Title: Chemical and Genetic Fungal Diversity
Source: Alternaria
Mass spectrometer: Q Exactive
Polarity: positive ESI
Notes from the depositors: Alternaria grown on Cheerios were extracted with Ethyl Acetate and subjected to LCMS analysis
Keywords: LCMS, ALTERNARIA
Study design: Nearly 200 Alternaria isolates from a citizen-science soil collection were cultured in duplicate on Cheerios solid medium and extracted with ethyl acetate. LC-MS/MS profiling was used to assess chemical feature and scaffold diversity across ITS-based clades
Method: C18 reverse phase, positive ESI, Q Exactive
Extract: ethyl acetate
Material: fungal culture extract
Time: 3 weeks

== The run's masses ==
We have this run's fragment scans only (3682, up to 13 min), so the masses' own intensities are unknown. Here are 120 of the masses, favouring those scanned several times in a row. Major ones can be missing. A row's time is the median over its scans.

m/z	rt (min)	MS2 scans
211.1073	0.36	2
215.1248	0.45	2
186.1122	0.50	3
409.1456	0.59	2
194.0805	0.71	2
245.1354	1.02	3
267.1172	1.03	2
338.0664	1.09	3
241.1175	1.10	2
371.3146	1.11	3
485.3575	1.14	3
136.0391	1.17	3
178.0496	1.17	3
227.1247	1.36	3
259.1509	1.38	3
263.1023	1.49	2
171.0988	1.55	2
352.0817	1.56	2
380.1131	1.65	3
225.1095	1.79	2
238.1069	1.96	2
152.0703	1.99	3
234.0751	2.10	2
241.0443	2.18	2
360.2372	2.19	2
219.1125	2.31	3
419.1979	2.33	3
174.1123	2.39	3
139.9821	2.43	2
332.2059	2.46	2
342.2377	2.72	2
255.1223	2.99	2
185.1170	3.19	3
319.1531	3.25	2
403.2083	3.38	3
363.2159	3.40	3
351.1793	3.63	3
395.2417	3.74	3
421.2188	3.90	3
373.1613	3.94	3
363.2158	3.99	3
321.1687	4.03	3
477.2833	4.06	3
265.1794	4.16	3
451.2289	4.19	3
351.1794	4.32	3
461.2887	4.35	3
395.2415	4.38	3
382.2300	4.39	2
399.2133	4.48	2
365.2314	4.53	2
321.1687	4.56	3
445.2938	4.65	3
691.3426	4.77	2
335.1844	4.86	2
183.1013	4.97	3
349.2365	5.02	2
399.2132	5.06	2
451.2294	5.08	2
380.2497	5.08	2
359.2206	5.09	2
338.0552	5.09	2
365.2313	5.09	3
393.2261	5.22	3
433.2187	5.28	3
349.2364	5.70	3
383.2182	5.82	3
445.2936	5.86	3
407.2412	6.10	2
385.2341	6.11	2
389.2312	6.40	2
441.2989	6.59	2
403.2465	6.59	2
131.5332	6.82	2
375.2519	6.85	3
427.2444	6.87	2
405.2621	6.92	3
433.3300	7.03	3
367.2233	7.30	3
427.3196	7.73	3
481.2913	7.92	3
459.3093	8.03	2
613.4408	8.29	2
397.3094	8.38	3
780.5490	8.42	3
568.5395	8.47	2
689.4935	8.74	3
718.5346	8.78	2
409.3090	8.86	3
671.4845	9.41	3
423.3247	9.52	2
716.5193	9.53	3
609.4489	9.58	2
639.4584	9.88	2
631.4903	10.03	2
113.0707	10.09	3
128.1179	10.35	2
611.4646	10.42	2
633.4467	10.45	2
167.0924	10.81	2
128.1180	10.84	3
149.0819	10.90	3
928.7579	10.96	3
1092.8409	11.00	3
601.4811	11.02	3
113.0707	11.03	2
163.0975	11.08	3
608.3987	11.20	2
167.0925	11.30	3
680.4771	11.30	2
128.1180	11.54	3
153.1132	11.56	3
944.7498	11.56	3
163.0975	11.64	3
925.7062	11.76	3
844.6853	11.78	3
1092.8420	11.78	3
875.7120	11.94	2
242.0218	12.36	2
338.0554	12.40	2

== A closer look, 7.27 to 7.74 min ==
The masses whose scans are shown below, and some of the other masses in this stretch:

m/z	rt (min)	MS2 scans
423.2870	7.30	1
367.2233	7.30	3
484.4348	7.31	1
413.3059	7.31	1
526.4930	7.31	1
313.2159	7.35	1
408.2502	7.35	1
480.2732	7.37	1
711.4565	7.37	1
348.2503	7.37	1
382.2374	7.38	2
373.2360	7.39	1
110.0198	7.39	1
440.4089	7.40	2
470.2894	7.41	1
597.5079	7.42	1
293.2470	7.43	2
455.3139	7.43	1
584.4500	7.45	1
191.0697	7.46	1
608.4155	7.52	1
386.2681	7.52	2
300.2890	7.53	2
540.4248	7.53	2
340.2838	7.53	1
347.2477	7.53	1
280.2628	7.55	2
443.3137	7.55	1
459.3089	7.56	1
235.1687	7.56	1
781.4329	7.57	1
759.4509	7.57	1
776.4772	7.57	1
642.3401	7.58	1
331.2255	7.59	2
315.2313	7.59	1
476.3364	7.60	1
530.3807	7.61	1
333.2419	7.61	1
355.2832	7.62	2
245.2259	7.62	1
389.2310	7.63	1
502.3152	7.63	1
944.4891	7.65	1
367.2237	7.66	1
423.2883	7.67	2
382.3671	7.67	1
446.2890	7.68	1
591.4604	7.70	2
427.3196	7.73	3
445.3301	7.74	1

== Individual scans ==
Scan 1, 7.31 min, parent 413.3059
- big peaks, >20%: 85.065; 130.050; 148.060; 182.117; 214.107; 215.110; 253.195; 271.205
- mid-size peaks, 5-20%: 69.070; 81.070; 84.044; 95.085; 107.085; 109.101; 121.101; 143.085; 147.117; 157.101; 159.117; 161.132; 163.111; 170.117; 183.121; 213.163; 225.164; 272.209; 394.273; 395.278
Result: Tentative composition C27H41O3+. This scan alone may not settle the call. Estimated probability 0.69.
Fragment ions:
  69.070 C5H9+
  81.070 C6H9+
  85.065 C5H9O+
  95.085 C7H11+
  107.085 C8H11+
  109.101 C8H13+
  143.085 C11H11+
  157.101 C12H13+
  159.117 C12H15+
  161.132 C12H17+
  163.111 C11H15O+
  213.163 C16H21+
  225.164 C17H21+ (C10H20O3 lost)
  253.195 C19H25+ (C8H16O3 lost)
  271.205 C19H27O+ (C8H14O2 lost)

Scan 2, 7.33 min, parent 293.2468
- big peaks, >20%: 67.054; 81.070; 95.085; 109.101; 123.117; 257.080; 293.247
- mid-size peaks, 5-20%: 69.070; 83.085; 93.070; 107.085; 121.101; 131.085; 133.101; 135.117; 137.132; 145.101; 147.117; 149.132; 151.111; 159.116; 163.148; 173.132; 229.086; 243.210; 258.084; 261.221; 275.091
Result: A weak lead: FA 18:3 methyl ester, C19H32O2, [M+H]+. Estimated probability 0.83.
Fragment ions:
  67.054 C5H7+
  69.070 C5H9+
  81.070 C6H9+
  83.085 C6H11+
  93.070 C7H9+
  95.085 C7H11+ (C12H22O2 lost)
  107.085 C8H11+ (C11H22O2 lost)
  109.101 C8H13+ (C11H20O2 lost)
  123.117 C9H15+ (C10H18O2 lost)
  131.085 C10H11+
  135.117 C10H15+ (C9H18O2 lost)
  137.132 C10H17+ (C9H16O2 lost)
  145.101 C11H13+
  149.132 C11H17+ (C8H16O2 lost)
  151.111 C10H15O+ (C9H18O lost)
  159.116 C12H15+
  163.148 C12H19+ (C7H14O2 lost)
  243.210 C18H27+
  261.221 C18H29O+ (CH4O lost)
  293.247 C19H33O2+ precursor

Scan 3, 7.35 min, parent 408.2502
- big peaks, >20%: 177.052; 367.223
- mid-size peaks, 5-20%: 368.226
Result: Ion C24H35NNaO3+, likely [M+Na]+ of C24H35NO3; structure open. This ion alone may not settle the call. Estimated probability 0.85.
Fragment ions:
  177.052 C8H10NaO3+
  367.223 C22H32NaO3+ (C2H3N lost)

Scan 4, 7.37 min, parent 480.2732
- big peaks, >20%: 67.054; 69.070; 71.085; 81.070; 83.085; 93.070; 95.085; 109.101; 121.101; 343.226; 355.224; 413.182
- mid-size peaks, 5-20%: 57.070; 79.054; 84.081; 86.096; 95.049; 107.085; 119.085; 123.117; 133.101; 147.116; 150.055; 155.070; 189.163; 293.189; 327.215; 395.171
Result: Tentative composition C29H38NO5+. This ion alone may not settle the call. Estimated probability 0.78.
Fragment ions:
  57.070 C4H9+
  67.054 C5H7+
  69.070 C5H9+
  71.085 C5H11+
  79.054 C6H7+
  81.070 C6H9+
  83.085 C6H11+
  84.081 C5H10N+
  86.096 C5H12N+
  93.070 C7H9+
  95.049 C6H7O+
  95.085 C7H11+
  107.085 C8H11+
  109.101 C8H13+
  119.085 C9H11+
  123.117 C9H15+
  150.055 C8H8NO2+
  155.070 C8H11O3+
  189.163 C14H21+
  293.189 C21H25O+ (C8H13NO4 lost)
  327.215 C18H31O5+ (C11H7N lost)
  343.226 C22H31O3+ (C7H7NO2 lost)
  395.171 C23H25NO5+•

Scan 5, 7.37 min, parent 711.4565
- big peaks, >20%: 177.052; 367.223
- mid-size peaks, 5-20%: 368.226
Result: Tentative composition C44H64NaO6+. Estimated probability 0.72. Likely class: Prenol lipids.
Fragment ions:
  177.052 C8H10NaO3+
  367.223 C22H32NaO3+

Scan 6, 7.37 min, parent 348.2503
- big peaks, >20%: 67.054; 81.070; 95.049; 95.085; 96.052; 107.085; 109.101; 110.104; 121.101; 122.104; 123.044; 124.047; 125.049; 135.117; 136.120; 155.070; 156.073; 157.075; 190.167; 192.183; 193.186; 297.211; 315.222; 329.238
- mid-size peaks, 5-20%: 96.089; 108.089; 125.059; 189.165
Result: Tentative composition C19H35NNaO3+. This ion alone may not settle the call. Much of the strong signal is not assigned to this ion.

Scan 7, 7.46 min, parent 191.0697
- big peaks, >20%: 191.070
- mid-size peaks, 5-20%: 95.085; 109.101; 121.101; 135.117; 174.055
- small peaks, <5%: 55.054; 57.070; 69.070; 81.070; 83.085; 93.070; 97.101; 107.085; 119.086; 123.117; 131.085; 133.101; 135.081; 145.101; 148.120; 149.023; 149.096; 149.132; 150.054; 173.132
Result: The ion is C11H11O3+. Possibly formed in the source.

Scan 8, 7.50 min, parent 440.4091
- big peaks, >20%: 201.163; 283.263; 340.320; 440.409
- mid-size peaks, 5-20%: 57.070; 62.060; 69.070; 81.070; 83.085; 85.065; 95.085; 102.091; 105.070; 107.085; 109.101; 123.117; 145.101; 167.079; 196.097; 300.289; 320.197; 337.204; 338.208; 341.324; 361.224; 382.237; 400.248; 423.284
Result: Tentative composition C27H54NO3+. Estimated probability 0.59.
Fragment ions:
  57.070 C4H9+
  62.060 C2H8NO+
  69.070 C5H9+
  81.070 C6H9+
  83.085 C6H11+
  85.065 C5H9O+
  95.085 C7H11+
  102.091 C5H12NO+
  105.070 C8H9+
  107.085 C8H11+
  109.101 C8H13+
  123.117 C9H15+
  145.101 C11H13+
  201.163 C15H21+
  283.263 C18H35O2+ (C9H19NO lost)
  300.289 C18H38NO2+ (C9H16O lost)
  340.320 C21H42NO2+ (C6H12O lost)
  440.409 C27H54NO3+ precursor

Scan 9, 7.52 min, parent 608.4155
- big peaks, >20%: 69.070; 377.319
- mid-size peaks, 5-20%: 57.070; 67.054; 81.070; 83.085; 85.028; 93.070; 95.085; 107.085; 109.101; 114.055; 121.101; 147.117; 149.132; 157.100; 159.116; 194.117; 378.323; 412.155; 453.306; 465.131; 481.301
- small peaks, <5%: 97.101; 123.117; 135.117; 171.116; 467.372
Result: Ion C34H58NO8+, likely [M+NH4]+ of C34H54O8; structure open. Much of the strong signal is not assigned to this ion.

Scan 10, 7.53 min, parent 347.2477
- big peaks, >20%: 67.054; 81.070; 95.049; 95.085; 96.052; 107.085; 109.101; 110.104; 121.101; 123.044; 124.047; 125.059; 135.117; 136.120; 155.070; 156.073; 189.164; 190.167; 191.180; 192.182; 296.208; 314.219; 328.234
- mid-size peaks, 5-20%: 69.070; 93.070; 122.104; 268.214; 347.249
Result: Fragments with one fitting formula: 135.117 C10H15+, 125.059 C7H9O2+, 123.044 C7H7O2+, 109.101 C8H13+, 107.085 C8H11+, 95.085 C7H11+, 95.049 C6H7O+, 93.070 C7H9+, 81.070 C6H9+, 69.070 C5H9+, 67.054 C5H7+.

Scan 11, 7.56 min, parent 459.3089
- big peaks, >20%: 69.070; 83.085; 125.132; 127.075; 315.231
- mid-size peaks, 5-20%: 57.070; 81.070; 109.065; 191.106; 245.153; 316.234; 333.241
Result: Tentatively Chaxine B, CC(C)C(C)C=CC(C)C1CCC2C(=CC(=O)OC3(C)CCC(O)CC3=O)C(=O)CCC21C or a related isomer (C28H42O5, [M+H]+). Estimated probability 0.52.
Fragment ions:
  57.070 C4H9+
  69.070 C5H9+
  81.070 C6H9+
  83.085 C6H11+
  109.065 C7H9O+
  125.132 C9H17+
  127.075 C7H11O2+
  191.106 C12H15O2+
  245.153 C16H21O2+
  315.231 C21H31O2+ (C7H12O3 lost)
  333.241 C21H33O3+ (C7H10O2 lost)
Structure candidates for C28H42O5 [M+H]+, most likely first:
  Chaxine B, CC(C)C(C)C=CC(C)C1CCC2C(=CC(=O)OC3(C)CCC(O)CC3=O)C(=O)CCC21C 0.38
  CC(C)C(C)C=CC(C)C1CCC2C(=CC(=O)OC3CCC(C)(O)C(=O)C3)C(=O)CCC21C 0.22
  something else 0.40

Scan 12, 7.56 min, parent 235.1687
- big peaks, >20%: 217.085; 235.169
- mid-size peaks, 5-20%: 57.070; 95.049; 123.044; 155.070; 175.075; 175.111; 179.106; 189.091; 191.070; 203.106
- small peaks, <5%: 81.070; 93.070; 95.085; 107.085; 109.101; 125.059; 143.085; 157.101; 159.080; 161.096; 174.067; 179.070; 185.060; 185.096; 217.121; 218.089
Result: Ion C15H23O2+, likely [M+H]+ of C15H22O2; structure open.

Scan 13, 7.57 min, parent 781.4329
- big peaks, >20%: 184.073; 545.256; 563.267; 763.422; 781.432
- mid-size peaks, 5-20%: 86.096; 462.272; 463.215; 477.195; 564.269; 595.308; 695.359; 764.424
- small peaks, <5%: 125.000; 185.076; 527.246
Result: Neutral losses: H2O to 763.422. Fragments with one fitting formula: 86.096 C5H12N+.

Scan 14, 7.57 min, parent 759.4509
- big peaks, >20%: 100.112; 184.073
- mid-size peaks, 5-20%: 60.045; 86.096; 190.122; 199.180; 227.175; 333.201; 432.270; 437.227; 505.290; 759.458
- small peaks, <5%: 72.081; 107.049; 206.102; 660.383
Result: Fragments with one fitting formula: 100.112 C6H14N+, 86.096 C5H12N+, 60.045 C2H6NO+.

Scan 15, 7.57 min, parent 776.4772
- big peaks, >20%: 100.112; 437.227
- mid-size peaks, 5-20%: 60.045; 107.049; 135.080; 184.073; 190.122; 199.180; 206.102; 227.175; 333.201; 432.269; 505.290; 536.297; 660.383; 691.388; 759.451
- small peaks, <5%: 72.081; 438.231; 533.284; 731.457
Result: Neutral losses: NH3 to 759.451. Fragments with one fitting formula: 135.080 C9H11O+, 107.049 C7H7O+, 100.112 C6H14N+, 60.045 C2H6NO+.

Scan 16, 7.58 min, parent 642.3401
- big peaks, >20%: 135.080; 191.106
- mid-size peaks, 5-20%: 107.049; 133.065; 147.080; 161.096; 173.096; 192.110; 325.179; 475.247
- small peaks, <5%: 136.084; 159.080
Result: [M+NH4]+ of C39H44O7, probably CC(C)(c1ccc(OCC(O)COc2ccc(C(C)(C)c3ccc(OCC4CO4)cc3)cc2)cc1)c1ccc(OCC2CO2)cc1. Estimated probability 0.70.
Fragment ions:
  107.049 C7H7O+
  133.065 C9H9O+
  135.080 C9H11O+
  147.080 C10H11O+
  159.080 C11H11O+
  161.096 C11H13O+
  173.096 C12H13O+
  191.106 C12H15O2+ from *C(C)(C)c1ccc(OCC2CO2)cc1
  325.179 C21H25O3+
  475.247 C30H35O5+ (C9H13NO2 lost)
Structure candidates for C39H44O7 [M+NH4]+, most likely first:
  CC(C)(c1ccc(OCC(O)COc2ccc(C(C)(C)c3ccc(OCC4CO4)cc3)cc2)cc1)c1ccc(OCC2CO2)cc1 0.70
  something else 0.30

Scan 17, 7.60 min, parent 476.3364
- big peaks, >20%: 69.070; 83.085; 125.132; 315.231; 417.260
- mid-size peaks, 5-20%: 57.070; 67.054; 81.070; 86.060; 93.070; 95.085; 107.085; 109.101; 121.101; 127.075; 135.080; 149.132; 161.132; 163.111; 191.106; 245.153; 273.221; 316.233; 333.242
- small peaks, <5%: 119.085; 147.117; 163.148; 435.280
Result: Elutes with scan 11, and together they fit one molecule, C28H42O5, as [M+H]+ there and [M+NH4]+ here. Tentatively Chaxine B, CC(C)C(C)C=CC(C)C1CCC2C(=CC(=O)OC3(C)CCC(O)CC3=O)C(=O)CCC21C or a related isomer (C28H42O5, [M+NH4]+). Estimated probability 0.51.
Fragment ions:
  57.070 C4H9+
  67.054 C5H7+
  69.070 C5H9+
  81.070 C6H9+
  83.085 C6H11+
  93.070 C7H9+
  95.085 C7H11+
  107.085 C8H11+
  109.101 C8H13+
  119.085 C9H11+
  125.132 C9H17+
  127.075 C7H11O2+
  135.080 C9H11O+
  149.132 C11H17+
  161.132 C12H17+
  163.111 C11H15O+
  163.148 C12H19+
  191.106 C12H15O2+
  245.153 C16H21O2+
  273.221 C19H29O+
  315.231 C21H31O2+ (C7H15NO3 lost)
  333.242 C21H33O3+ (C7H13NO2 lost)
Structure candidates for C28H42O5 [M+NH4]+, most likely first:
  Chaxine B, CC(C)C(C)C=CC(C)C1CCC2C(=CC(=O)OC3(C)CCC(O)CC3=O)C(=O)CCC21C 0.33
  CC(C)C(C)C=CC(C)C1CCC2C(=CC(=O)OC3CCC(C)(O)C(=O)C3)C(=O)CCC21C 0.14
  something else 0.53

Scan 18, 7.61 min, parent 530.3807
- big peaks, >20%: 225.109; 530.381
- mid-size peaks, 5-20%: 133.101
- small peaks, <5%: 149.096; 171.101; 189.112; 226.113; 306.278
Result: Fragments with one fitting formula: 171.101 C9H15O3+, 149.096 C10H13O+.

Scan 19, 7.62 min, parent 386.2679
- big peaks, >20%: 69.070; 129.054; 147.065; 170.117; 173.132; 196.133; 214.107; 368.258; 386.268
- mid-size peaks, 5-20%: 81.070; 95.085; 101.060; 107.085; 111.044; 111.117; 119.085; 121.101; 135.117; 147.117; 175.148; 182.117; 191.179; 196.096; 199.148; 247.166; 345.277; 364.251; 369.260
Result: Ion C24H36NO3+, likely [M+H]+ of C24H35NO3; structure open. Estimated probability 0.77.
Fragment ions:
  69.070 C5H9+
  81.070 C6H9+
  95.085 C7H11+
  101.060 C5H9O2+
  107.085 C8H11+
  111.044 C6H7O2+
  111.117 C8H15+
  119.085 C9H11+
  129.054 C6H9O3+
  135.117 C10H15+
  170.117 C9H16NO2+
  173.132 C13H17+
  175.148 C13H19+
  182.117 C10H16NO2+
  191.179 C14H23+ (C10H13NO3 lost)
  196.096 C10H14NO3+ (C14H22 lost)
  196.133 C11H18NO2+ (C13H18O lost)
  199.148 C15H19+ (C9H17NO3 lost)
  368.258 C24H34NO2+ (H2O lost)
  386.268 C24H36NO3+ precursor

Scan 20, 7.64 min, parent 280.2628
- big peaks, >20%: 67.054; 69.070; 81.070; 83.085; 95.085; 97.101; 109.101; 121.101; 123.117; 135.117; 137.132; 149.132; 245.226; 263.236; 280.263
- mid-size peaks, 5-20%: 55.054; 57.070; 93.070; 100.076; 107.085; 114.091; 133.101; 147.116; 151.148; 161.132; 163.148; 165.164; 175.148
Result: A weak lead: FA 18:2 amide, C18H33NO, [M+H]+. Estimated probability 0.66.
Fragment ions:
  55.054 C4H7+
  57.070 C4H9+
  67.054 C5H7+
  69.070 C5H9+
  81.070 C6H9+ (C12H25NO lost)
  83.085 C6H11+ (C12H23NO lost)
  93.070 C7H9+ (C11H25NO lost)
  95.085 C7H11+ (C11H23NO lost)
  97.101 C7H13+ (C11H21NO lost)
  100.076 C5H10NO+ (C13H24 lost)
  107.085 C8H11+ (C10H23NO lost)
  109.101 C8H13+ (C10H21NO lost)
  114.091 C6H12NO+ (C12H22 lost)
  123.117 C9H15+ (C9H19NO lost)
  135.117 C10H15+ (C8H19NO lost)
  137.132 C10H17+ (C8H17NO lost)
  149.132 C11H17+ (C7H17NO lost)
  151.148 C11H19+ (C7H15NO lost)
  163.148 C12H19+ (C6H15NO lost)
  165.164 C12H21+ (C6H13NO lost)
  245.226 C18H29+ (H2O + NH3 lost)
  263.236 C18H31O+ (NH3 lost)
  280.263 C18H34NO+ precursor

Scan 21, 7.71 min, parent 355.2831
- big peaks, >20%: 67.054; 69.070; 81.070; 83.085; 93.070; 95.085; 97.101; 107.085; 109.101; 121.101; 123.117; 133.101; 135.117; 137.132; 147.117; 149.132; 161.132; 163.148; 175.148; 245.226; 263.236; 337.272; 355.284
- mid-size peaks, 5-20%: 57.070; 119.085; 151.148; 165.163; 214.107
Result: Ion C21H39O4+, likely [M+H]+ of C21H38O4; structure open. Estimated probability 0.97.
Fragment ions:
  57.070 C4H9+
  67.054 C5H7+
  69.070 C5H9+
  81.070 C6H9+
  83.085 C6H11+
  93.070 C7H9+
  95.085 C7H11+
  97.101 C7H13+
  107.085 C8H11+
  109.101 C8H13+
  119.085 C9H11+
  123.117 C9H15+
  135.117 C10H15+
  137.132 C10H17+
  149.132 C11H17+
  151.148 C11H19+
  161.132 C12H17+
  163.148 C12H19+ (C9H20O4 lost)
  165.163 C12H21+ (C9H18O4 lost)
  175.148 C13H19+
  245.226 C18H29+
  263.236 C18H31O+ (C3H8O3 lost)
  337.272 C21H37O3+ (H2O lost)
  355.284 C21H39O4+ precursor

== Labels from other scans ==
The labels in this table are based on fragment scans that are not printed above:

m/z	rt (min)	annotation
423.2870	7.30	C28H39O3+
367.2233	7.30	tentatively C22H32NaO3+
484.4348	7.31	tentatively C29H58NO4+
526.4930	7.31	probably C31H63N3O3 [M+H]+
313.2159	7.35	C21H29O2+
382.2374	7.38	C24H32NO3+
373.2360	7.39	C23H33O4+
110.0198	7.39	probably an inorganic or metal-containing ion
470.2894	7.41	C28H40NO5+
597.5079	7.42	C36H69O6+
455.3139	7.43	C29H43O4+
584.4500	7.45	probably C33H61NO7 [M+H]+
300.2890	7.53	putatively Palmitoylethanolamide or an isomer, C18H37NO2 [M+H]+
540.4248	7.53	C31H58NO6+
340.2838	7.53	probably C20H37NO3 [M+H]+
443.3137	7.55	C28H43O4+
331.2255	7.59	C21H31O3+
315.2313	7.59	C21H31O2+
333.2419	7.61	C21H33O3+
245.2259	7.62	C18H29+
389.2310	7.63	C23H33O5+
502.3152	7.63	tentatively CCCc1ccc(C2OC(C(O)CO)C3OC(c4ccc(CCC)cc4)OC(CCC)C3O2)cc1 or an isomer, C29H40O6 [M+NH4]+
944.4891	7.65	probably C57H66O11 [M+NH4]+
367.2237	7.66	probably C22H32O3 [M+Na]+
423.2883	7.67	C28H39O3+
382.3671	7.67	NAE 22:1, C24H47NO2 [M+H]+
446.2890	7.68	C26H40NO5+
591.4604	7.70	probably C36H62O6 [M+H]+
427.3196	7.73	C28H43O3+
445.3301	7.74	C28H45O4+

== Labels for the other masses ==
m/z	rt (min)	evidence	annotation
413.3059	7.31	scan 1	tentatively C27H41O3+
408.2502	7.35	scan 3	probably C24H35NO3 [M+Na]+
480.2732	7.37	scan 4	tentatively C29H38NO5+
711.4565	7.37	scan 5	tentatively C44H64NaO6+
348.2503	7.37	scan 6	tentatively C19H35NNaO3+ (the spectrum may be mixed)
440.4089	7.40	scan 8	tentatively C27H54NO3+
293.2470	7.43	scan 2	tentatively FA 18:3 methyl ester, C19H32O2 [M+H]+
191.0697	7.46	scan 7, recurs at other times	probably C11H11O3+ (perhaps background, or a peak's tail)
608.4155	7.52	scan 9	probably C34H54O8 [M+NH4]+ (the spectrum may be mixed)
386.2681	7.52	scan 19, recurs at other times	probably C24H35NO3 [M+H]+ (perhaps background, or a peak's tail)
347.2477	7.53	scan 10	unlabelled
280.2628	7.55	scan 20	tentatively FA 18:2 amide, C18H33NO [M+H]+
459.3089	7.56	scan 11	tentatively Chaxine B or an isomer, C28H42O5 [M+H]+
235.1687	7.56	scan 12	probably C15H22O2 [M+H]+
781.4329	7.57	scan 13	unlabelled
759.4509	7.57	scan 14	unlabelled
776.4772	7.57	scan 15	unlabelled
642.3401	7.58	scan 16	likely CC(C)(c1ccc(OCC(O)COc2ccc(C(C)(C)c3ccc(OCC4CO4)cc3)cc2)cc1)c1ccc(OCC2CO2)cc1, C39H44O7 [M+NH4]+, usually a lab contaminant
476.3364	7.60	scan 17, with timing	probably [M+NH4]+ of the molecule that gives 459.3089 (tentatively Chaxine B or an isomer)
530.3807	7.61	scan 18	unlabelled
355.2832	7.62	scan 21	probably C21H38O4 [M+H]+

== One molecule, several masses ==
- At 7.56 min, 2 masses probably come from one molecule, tentatively Chaxine B or an isomer (C28H42O5): 459.3089 [M+H]+ and 476.3364 [M+NH4]+.